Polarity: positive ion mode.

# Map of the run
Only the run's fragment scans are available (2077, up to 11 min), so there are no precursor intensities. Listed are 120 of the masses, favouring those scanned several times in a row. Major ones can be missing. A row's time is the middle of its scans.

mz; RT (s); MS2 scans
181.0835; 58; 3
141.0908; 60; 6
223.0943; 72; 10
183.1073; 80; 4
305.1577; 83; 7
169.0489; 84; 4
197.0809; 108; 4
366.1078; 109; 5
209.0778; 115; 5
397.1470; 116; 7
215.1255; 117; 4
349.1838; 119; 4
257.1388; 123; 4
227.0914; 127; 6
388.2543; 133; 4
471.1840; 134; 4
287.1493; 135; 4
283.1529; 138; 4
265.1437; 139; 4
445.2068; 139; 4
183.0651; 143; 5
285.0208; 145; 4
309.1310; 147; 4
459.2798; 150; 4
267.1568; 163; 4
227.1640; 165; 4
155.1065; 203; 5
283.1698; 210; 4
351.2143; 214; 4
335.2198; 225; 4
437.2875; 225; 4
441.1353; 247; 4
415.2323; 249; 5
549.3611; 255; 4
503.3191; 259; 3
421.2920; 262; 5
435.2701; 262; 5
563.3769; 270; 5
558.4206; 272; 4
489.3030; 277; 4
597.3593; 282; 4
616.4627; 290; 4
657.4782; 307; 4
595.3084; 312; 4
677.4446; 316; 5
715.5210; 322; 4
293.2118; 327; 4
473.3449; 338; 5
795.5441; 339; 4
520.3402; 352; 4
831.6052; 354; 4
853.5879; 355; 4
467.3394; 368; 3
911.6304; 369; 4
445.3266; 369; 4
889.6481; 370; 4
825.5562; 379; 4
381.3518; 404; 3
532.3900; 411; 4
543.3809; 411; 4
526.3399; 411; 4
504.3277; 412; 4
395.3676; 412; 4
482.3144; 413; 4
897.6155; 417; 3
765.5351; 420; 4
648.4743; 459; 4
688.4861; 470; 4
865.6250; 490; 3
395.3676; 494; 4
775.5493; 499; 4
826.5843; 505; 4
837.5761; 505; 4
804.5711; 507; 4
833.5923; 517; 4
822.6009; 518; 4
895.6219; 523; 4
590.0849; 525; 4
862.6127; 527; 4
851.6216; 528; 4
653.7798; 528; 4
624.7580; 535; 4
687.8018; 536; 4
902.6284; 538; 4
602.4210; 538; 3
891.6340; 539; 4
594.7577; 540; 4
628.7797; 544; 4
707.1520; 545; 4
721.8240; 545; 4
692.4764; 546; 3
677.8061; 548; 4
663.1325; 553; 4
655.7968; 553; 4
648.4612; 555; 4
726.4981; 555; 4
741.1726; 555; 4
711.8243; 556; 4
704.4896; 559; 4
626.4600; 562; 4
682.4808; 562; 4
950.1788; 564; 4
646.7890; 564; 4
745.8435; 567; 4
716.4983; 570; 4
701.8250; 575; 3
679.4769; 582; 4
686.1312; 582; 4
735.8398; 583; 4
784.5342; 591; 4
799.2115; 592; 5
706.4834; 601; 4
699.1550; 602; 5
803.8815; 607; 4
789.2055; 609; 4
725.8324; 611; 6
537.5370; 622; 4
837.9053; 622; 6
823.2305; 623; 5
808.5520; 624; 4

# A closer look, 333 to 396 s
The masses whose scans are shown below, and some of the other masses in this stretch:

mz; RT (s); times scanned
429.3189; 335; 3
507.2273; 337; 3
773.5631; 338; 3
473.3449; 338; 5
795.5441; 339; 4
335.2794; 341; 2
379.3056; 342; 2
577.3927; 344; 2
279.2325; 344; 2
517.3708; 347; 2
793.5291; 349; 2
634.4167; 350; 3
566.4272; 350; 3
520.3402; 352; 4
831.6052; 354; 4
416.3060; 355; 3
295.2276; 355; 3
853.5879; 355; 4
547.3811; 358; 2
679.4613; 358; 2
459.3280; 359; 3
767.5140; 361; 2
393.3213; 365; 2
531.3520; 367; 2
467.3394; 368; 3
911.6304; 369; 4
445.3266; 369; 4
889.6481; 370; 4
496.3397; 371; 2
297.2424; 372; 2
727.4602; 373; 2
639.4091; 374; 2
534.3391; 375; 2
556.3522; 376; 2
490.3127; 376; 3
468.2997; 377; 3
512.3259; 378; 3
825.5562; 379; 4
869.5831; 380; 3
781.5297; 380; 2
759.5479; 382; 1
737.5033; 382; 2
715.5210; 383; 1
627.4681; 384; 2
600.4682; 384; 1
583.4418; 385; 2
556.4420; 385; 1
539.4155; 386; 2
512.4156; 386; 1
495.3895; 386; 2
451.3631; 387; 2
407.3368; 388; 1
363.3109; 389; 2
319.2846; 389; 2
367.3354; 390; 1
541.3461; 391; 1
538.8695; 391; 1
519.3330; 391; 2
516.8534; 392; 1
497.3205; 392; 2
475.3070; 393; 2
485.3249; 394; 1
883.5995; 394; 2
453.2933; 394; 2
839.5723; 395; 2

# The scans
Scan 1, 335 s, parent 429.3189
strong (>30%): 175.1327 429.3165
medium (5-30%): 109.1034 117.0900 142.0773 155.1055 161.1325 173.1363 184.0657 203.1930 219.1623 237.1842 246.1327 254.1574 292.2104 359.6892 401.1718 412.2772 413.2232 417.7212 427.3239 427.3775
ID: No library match. Formula: undetermined. Low-mass fragments fit 161.1325 C12H17+.

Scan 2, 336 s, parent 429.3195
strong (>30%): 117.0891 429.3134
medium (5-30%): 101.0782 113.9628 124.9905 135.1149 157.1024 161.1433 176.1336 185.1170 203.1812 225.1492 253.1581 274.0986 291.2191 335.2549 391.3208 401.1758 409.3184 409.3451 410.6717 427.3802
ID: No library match. Formula: undetermined.

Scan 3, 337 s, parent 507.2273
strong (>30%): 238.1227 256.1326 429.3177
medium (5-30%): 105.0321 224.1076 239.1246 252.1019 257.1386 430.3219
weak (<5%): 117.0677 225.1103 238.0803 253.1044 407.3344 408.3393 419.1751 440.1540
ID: [M+H]+ of C32H30N2O4, probably Asperphenamate, O=C(NC(COC(=O)C(Cc1ccccc1)NC(=O)c1ccccc1)Cc1ccccc1)c1ccccc1. Class: Carboxylic acids and derivatives.
Peaks:
  224.1076 = C15H14NO+ from *C(Cc1ccccc1)NC(=O)c1ccccc1
  238.1227 = C16H16NO+ from *CC(Cc1ccccc1)NC(=O)c1ccccc1
  252.1019 = C16H14NO2+
  256.1326 = C16H18NO2+
Candidates for C32H30N2O4 [M+H]+, with the chance of each:
  82% Asperphenamate, O=C(NC(COC(=O)C(Cc1ccccc1)NC(=O)c1ccccc1)Cc1ccccc1)c1ccccc1
  5% Aurantiamide benzoate, O=C(NC(Cc1ccccc1)C(=O)NC(COC(=O)c1ccccc1)Cc1ccccc1)c1ccccc1
  13% not listed

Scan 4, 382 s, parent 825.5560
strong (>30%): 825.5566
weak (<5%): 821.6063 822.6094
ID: Best ion formula, uncertain: C40H82NaO15+. Another ion of the same compound would help confirm this.

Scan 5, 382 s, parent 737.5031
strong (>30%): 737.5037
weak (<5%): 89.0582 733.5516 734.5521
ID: Best ion formula, uncertain: C36H74NaO13+. A better scan would help confirm this.

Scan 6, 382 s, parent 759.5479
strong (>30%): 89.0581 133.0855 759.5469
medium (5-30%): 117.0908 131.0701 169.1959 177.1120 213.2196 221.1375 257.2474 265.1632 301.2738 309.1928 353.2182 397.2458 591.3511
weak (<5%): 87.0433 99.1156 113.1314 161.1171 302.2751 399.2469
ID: Tentatively CCCCCCCCCCCCOCCOCCOCCOCCOCCOCCOCCOCCOCCOCCOCCOCCOCCO or a related isomer (C38H78O14, [M+H]+). Class: Organooxygen compounds.
Peaks:
  87.0433 = C4H7O2+
  113.1314 = C8H17+
  117.0908 = C6H13O2+
  131.0701 = C6H11O3+
  133.0855 = C6H13O3+
  161.1171 = C8H17O3+
  177.1120 = C8H17O4+
  221.1375 = C10H21O5+
  257.2474 = C16H33O2+
  265.1632 = C12H25O6+
  301.2738 = C18H37O3+
  759.5469 = precursor
Candidates for C38H78O14 [M+H]+, with the chance of each:
  38% CCCCCCCCCCCCOCCOCCOCCOCCOCCOCCOCCOCCOCCOCCOCCOCCOCCO
  62% not listed

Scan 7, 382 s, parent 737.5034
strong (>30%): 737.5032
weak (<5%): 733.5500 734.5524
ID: Best ion formula, uncertain: C36H74NaO13+. A better scan would help confirm this.

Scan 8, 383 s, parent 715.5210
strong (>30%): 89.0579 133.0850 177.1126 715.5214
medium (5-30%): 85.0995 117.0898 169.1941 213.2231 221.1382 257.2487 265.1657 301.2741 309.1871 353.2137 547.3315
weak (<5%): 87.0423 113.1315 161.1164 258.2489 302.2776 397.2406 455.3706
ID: Ion C36H75O13+, likely [M+H]+ of C36H74O13; structure open. A better scan would help confirm this.
Peaks:
  113.1315 = C8H17+
  117.0898 = C6H13O2+
  133.0850 = C6H13O3+
  161.1164 = C8H17O3+
  169.1941 = C12H25+
  177.1126 = C8H17O4+
  221.1382 = C10H21O5+
  301.2741 = C18H37O3+
  547.3315 = C24H51O13+
  715.5214 = precursor
Candidates for C36H74O13 [M+H]+, with the chance of each:
  39% CCCCCCCCCCCCOCCOCCOCCOCCOCCOCCOCCOCCOCCOCCOCCOCCO
  4% CCCCCCCCCCCCOCCCOCOCCOCCOCCOCCOCCOCCOCCOCCOCCOCCO
  3% CCCCCCCCOCCOCCOCCOCCOCCOCCOCCOCCOCCOCCOCCOCCOCCCC
  54% not listed

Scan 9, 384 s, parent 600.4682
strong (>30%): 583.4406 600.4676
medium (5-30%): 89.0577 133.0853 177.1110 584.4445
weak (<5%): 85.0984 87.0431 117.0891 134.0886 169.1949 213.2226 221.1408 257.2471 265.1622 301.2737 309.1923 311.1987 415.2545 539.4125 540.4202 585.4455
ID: Tentatively Polidocanol, CCCCCCCCCCCCOCCOCCOCCOCCOCCOCCOCCOCCOCCO or a related isomer (C30H62O10, [M+NH4]+). Class: Organooxygen compounds.
Peaks:
  133.0853 = C6H13O3+
  169.1949 = C12H25+
  177.1110 = C8H17O4+
  257.2471 = C16H33O2+
  301.2737 = C18H37O3+
  415.2545 = C18H39O10+
  539.4125 = C28H59O9+ (C2H7NO lost)
  583.4406 = C30H63O10+ (NH3 lost)
  600.4676 = precursor

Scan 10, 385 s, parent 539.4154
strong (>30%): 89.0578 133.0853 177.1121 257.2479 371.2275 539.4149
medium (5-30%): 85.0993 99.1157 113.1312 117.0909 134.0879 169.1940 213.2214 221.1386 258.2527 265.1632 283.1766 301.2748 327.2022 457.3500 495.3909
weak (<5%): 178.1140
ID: Tentatively Octaethylene glycol monododecyl ether, CCCCCCCCCCCCOCCOCCOCCOCCOCCOCCOCCOCCO or a related isomer (C28H58O9, [M+H]+). Class: Organooxygen compounds.
Peaks:
  99.1157 = C7H15+
  117.0909 = C6H13O2+
  133.0853 = C6H13O3+
  169.1940 = C12H25+
  177.1121 = C8H17O4+
  213.2214 = C14H29O+
  221.1386 = C10H21O5+
  257.2479 = C16H33O2+
  265.1632 = C12H25O6+
  327.2022 = C14H31O8+
  371.2275 = C16H35O9+
  457.3500 = C26H49O6+
  539.4149 = precursor

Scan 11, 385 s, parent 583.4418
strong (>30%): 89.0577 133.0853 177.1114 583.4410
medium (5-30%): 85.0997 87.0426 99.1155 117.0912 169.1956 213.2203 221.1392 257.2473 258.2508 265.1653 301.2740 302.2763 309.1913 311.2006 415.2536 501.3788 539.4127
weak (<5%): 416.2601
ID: Appears at about the same time as scan 9, and the two masses fit one molecule, C30H62O10, as [M+NH4]+ there and [M+H]+ here. So this ion is probably C30H63O10+.
Peaks:
  117.0912 = C6H13O2+
  133.0853 = C6H13O3+
  169.1956 = C12H25+
  177.1114 = C8H17O4+
  213.2203 = C14H29O+
  257.2473 = C16H33O2+
  265.1653 = C12H25O6+
  301.2740 = C18H37O3+
  309.1913 = C14H29O7+
  311.2006 = C21H27O2+
  415.2536 = C18H39O10+
  501.3788 = C28H53O7+
  539.4127 = C28H59O9+ (C2H4O lost)
  583.4410 = precursor

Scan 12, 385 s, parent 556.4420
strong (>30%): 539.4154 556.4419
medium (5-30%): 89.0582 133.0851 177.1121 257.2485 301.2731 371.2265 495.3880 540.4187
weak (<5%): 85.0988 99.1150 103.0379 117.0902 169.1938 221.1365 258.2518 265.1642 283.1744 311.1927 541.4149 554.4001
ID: Comes out with scan 10, and together they fit one molecule, C28H58O9, as [M+H]+ there and [M+NH4]+ here. Tentatively Octaethylene glycol monododecyl ether, CCCCCCCCCCCCOCCOCCOCCOCCOCCOCCOCCOCCO or a related isomer (C28H58O9, [M+NH4]+). Class: Organooxygen compounds.
Peaks:
  117.0902 = C6H13O2+
  133.0851 = C6H13O3+
  169.1938 = C12H25+
  177.1121 = C8H17O4+
  265.1642 = C12H25O6+
  301.2731 = C18H37O3+
  371.2265 = C16H35O9+
  495.3880 = C26H55O8+ (C2H7NO lost)
  539.4154 = C28H59O9+ (NH3 lost)
  556.4419 = precursor

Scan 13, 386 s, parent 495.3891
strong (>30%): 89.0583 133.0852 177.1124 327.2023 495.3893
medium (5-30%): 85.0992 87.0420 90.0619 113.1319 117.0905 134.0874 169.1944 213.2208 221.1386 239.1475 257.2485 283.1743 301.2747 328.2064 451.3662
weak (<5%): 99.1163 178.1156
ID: Ion C26H55O8+, likely [M+H]+ of C26H54O8; structure open. Class: Organooxygen compounds.
Peaks:
  99.1163 = C7H15+
  113.1319 = C8H17+
  117.0905 = C6H13O2+
  133.0852 = C6H13O3+
  169.1944 = C12H25+
  177.1124 = C8H17O4+
  213.2208 = C14H29O+
  221.1386 = C10H21O5+
  239.1475 = C10H23O6+
  283.1743 = C12H27O7+
  327.2023 = C14H31O8+
  495.3893 = precursor
Candidates for C26H54O8 [M+H]+, with the chance of each:
  48% Dodecylheptaglycol, CCCCCCCCCCCCOCCOCCOCCOCCOCCOCCOCCO
  52% not listed

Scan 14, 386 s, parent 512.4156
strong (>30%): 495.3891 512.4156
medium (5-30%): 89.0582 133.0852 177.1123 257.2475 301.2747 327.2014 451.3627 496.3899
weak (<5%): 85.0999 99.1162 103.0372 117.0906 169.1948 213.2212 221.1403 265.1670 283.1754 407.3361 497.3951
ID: Elutes with scan 13, and together they fit one molecule, C26H54O8, as [M+H]+ there and [M+NH4]+ here. Tentatively Dodecylheptaglycol, CCCCCCCCCCCCOCCOCCOCCOCCOCCOCCOCCO or a related isomer (C26H54O8, [M+NH4]+). Class: Organooxygen compounds.
Peaks:
  133.0852 = C6H13O3+
  177.1123 = C8H17O4+
  257.2475 = C16H33O2+
  327.2014 = C14H31O8+
  451.3627 = C24H51O7+ (C2H7NO lost)
  495.3891 = C26H55O8+ (NH3 lost)
  512.4156 = precursor

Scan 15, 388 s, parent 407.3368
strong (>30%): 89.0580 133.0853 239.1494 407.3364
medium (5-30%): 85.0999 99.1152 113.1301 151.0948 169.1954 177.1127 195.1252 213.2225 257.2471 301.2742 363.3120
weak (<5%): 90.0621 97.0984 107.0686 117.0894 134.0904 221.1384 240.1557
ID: Best ion formula, uncertain: C22H47O6+. A better scan would help confirm this.
Peaks:
  169.1954 = C12H25+
  239.1494 = C10H23O6+
  257.2471 = C16H33O2+
  301.2742 = C18H37O3+
  407.3364 = precursor
Candidates for C22H46O6 [M+H]+, with the chance of each:
  28% Laureth-5, CCCCCCCCCCCCOCCOCCOCCOCCOCCO
  72% not listed

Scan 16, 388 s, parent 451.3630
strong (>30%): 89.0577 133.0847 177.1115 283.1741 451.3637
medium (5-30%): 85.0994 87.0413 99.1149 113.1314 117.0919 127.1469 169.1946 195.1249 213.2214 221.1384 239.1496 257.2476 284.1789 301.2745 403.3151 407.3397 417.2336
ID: The ion is C24H51O7+. Class: Organooxygen compounds. A better scan would help confirm this.
Peaks:
  113.1314 = C8H17+
  169.1946 = C12H25+
  213.2214 = C14H29O+
  239.1496 = C10H23O6+
  257.2476 = C16H33O2+
  283.1741 = C12H27O7+
  301.2745 = C18H37O3+
  451.3637 = precursor

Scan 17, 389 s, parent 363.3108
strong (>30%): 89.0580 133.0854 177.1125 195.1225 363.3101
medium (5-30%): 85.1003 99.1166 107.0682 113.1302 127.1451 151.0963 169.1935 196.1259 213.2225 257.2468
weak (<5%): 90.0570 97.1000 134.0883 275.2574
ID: The ion is C20H43O5+. Class: Organooxygen compounds.
Peaks:
  85.1003 = C6H13+
  99.1166 = C7H15+
  151.0963 = C6H15O4+
  195.1225 = C8H19O5+
  257.2468 = C16H33O2+
  363.3101 = precursor

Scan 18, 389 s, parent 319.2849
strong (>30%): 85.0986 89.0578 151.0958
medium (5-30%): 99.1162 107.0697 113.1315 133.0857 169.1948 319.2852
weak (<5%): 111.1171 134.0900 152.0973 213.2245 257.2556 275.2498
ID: The ion is C18H39O4+. A better scan would help confirm this.

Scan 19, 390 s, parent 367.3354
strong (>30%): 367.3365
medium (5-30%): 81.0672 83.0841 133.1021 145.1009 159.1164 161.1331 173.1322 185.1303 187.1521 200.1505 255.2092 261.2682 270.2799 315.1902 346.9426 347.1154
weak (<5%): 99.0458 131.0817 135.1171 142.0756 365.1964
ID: Best ion formula, uncertain: C27H43+. A better scan would help confirm this.

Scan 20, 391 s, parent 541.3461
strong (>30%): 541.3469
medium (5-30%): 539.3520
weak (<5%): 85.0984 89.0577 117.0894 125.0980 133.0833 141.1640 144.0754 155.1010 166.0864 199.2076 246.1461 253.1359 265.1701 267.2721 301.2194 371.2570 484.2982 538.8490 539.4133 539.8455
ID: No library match. Formula: undetermined. Low-mass fragments fit 166.0864 C9H12NO2+, 141.1640 C10H21+.

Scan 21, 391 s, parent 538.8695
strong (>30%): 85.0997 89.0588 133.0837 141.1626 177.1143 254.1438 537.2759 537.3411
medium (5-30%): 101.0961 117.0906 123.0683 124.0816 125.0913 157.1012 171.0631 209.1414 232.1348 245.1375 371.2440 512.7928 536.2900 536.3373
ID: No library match. Formula: undetermined. Low-mass fragments fit 157.1012 C12H13+, 101.0961 C6H13O+, 89.0588 C4H9O2+.

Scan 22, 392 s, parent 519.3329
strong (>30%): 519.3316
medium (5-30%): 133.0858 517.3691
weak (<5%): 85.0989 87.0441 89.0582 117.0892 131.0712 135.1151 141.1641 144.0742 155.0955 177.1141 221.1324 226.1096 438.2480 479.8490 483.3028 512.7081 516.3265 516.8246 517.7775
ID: Best ion formula, uncertain: C30H47O7+. This spectrum alone may not be enough to confirm it.

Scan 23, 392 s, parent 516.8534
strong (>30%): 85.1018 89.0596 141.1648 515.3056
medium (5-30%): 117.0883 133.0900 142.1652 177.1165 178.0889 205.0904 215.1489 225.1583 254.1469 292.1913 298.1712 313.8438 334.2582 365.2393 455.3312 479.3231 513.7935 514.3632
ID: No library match. Formula: undetermined. Low-mass fragments fit 89.0596 C4H9O2+, 85.1018 C6H13+.

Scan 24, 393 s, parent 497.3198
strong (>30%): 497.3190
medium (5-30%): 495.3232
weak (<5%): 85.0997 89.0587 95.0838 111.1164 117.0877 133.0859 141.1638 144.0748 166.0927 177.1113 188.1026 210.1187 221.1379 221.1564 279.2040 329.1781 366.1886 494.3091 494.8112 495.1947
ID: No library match. Formula: undetermined. Low-mass fragments fit 141.1638 C10H21+, 133.0859 C6H13O3+.

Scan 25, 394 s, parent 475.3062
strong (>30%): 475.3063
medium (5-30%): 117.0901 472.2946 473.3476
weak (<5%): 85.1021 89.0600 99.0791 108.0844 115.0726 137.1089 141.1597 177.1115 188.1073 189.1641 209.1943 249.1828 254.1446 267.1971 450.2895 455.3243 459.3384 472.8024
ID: Best ion formula, uncertain: C28H43O6+. This spectrum alone may not be enough to confirm it.

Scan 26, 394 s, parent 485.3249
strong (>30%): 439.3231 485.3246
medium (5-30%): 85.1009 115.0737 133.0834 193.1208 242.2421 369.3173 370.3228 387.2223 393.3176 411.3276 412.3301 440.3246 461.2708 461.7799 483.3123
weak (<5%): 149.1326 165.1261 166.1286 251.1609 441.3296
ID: Best ion formula, uncertain: C30H45O5+.

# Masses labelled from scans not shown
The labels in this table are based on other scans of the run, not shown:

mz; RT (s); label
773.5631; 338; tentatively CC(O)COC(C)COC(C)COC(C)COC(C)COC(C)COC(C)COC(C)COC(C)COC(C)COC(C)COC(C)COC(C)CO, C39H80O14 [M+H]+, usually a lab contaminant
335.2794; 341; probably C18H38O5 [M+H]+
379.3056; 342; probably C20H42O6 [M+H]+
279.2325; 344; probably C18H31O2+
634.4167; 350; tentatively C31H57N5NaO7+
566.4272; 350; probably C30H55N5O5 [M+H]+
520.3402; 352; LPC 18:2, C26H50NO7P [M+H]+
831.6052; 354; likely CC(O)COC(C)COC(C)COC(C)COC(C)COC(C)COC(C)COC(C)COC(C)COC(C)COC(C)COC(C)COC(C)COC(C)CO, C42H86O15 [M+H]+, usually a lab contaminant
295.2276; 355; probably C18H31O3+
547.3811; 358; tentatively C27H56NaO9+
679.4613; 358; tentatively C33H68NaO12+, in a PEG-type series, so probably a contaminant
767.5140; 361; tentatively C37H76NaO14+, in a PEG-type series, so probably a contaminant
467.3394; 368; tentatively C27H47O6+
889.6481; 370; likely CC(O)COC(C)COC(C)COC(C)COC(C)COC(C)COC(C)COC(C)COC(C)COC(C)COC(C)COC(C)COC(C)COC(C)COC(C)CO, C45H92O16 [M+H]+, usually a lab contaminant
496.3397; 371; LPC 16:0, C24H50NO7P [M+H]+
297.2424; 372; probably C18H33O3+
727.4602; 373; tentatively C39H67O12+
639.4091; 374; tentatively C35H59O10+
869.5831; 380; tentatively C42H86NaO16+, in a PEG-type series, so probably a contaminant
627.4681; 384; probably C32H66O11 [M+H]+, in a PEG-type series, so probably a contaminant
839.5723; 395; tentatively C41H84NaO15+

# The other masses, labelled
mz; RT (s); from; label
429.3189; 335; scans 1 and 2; unknown
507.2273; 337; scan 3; likely Asperphenamate, C32H30N2O4 [M+H]+
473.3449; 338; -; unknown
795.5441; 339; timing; probably [M+Na]+ of the molecule that gives 773.5631 (C39H80O14), usually a lab contaminant
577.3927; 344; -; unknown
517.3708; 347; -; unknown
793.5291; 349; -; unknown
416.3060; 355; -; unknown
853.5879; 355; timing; probably [M+Na]+ of the molecule that gives 831.6052 (C42H86O15), usually a lab contaminant
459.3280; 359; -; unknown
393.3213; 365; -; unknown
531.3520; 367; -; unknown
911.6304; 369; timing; probably [M+Na]+ of the molecule that gives 889.6481 (C45H92O16), usually a lab contaminant
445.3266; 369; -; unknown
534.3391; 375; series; likely an ethoxylated polymer, one of a series 44.026 Da apart in neutral mass
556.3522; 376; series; likely an ethoxylated polymer, one of a series 44.026 Da apart in neutral mass
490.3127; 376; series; likely an ethoxylated polymer, one of a series 44.026 Da apart in neutral mass
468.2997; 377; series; likely an ethoxylated polymer, one of a series 44.026 Da apart in neutral mass
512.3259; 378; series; likely an ethoxylated polymer, one of a series 44.026 Da apart in neutral mass
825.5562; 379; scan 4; tentatively C40H82NaO15+, in a PEG-type series, so probably a contaminant
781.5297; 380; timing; probably [M+Na]+ of the molecule that gives 759.5479 (C38H78O14), usually a lab contaminant
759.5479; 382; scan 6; tentatively CCCCCCCCCCCCOCCOCCOCCOCCOCCOCCOCCOCCOCCOCCOCCOCCOCCO or an isomer, C38H78O14 [M+H]+, usually a lab contaminant
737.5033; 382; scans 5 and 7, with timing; probably [M+Na]+ of the molecule that gives 715.5210 (C36H74O13), in a PEG-type series, so probably a contaminant
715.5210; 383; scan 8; probably C36H74O13 [M+H]+, in a PEG-type series, so probably a contaminant
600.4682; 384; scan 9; tentatively Polidocanol or an isomer, C30H62O10 [M+NH4]+, usually a lab contaminant
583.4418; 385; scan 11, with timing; probably [M+H]+ of the molecule that gives 600.4682 (tentatively Polidocanol or an isomer), usually a lab contaminant
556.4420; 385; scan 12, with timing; probably [M+NH4]+ of the molecule that gives 539.4155 (tentatively Octaethylene glycol monododecyl ether or an isomer), usually a lab contaminant
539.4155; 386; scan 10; tentatively Octaethylene glycol monododecyl ether or an isomer, C28H58O9 [M+H]+, usually a lab contaminant
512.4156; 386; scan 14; tentatively Dodecylheptaglycol or an isomer, C26H54O8 [M+NH4]+, usually a lab contaminant
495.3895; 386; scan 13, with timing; probably [M+H]+ of the molecule that gives 512.4156 (tentatively Dodecylheptaglycol or an isomer), usually a lab contaminant
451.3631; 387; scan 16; probably C24H51O7+, in a PEG-type series, so probably a contaminant
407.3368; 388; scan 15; tentatively C22H47O6+, in a PEG-type series, so probably a contaminant
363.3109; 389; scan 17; C20H43O5+, in a PEG-type series, so probably a contaminant
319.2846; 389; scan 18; probably C18H39O4+, in a PEG-type series, so probably a contaminant
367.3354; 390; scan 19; tentatively C27H43+
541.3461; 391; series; likely an ethoxylated polymer, one of a series 44.026 Da apart in neutral mass
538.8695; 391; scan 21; unknown
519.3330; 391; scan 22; tentatively C30H47O7+, in a PEG-type series, so probably a contaminant
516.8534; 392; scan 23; unknown
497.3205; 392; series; likely an ethoxylated polymer, one of a series 44.026 Da apart in neutral mass
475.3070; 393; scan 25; tentatively C28H43O6+, in a PEG-type series, so probably a contaminant
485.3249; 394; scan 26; tentatively C30H45O5+
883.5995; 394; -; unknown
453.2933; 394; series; likely an ethoxylated polymer, one of a series 44.026 Da apart in neutral mass

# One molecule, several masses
- At 338 s, 2 masses probably come from one molecule, tentatively CC(O)COC(C)COC(C)COC(C)COC(C)COC(C)COC(C)COC(C)COC(C)COC(C)COC(C)COC(C)COC(C)CO (C39H80O14), usually a lab contaminant: 773.5631 [M+H]+ and 795.5441 [M+Na]+.
- At 354 s, 2 masses probably come from one molecule, likely CC(O)COC(C)COC(C)COC(C)COC(C)COC(C)COC(C)COC(C)COC(C)COC(C)COC(C)COC(C)COC(C)COC(C)CO (C42H86O15), usually a lab contaminant: 831.6052 [M+H]+ and 853.5879 [M+Na]+.
- At 370 s, 2 masses probably come from one molecule, likely CC(O)COC(C)COC(C)COC(C)COC(C)COC(C)COC(C)COC(C)COC(C)COC(C)COC(C)COC(C)COC(C)COC(C)COC(C)CO (C45H92O16), usually a lab contaminant: 889.6481 [M+H]+ and 911.6304 [M+Na]+.
- At 382 s, 2 masses probably come from one molecule, tentatively CCCCCCCCCCCCOCCOCCOCCOCCOCCOCCOCCOCCOCCOCCOCCOCCOCCO or an isomer (C38H78O14), usually a lab contaminant: 759.5479 [M+H]+ and 781.5297 [M+Na]+.
- At 383 s, 2 masses probably come from one molecule, C36H74O13, in a PEG-type series, so probably a contaminant: 715.5210 [M+H]+ and 737.5033 [M+Na]+.
- At 384 s, 2 masses probably come from one molecule, tentatively Polidocanol or an isomer (C30H62O10), usually a lab contaminant: 600.4682 [M+NH4]+ and 583.4418 [M+H]+.
- At 386 s, 2 masses probably come from one molecule, tentatively Octaethylene glycol monododecyl ether or an isomer (C28H58O9), usually a lab contaminant: 539.4155 [M+H]+ and 556.4420 [M+NH4]+.
- At 386 s, 2 masses probably come from one molecule, tentatively Dodecylheptaglycol or an isomer (C26H54O8), usually a lab contaminant: 512.4156 [M+NH4]+ and 495.3895 [M+H]+.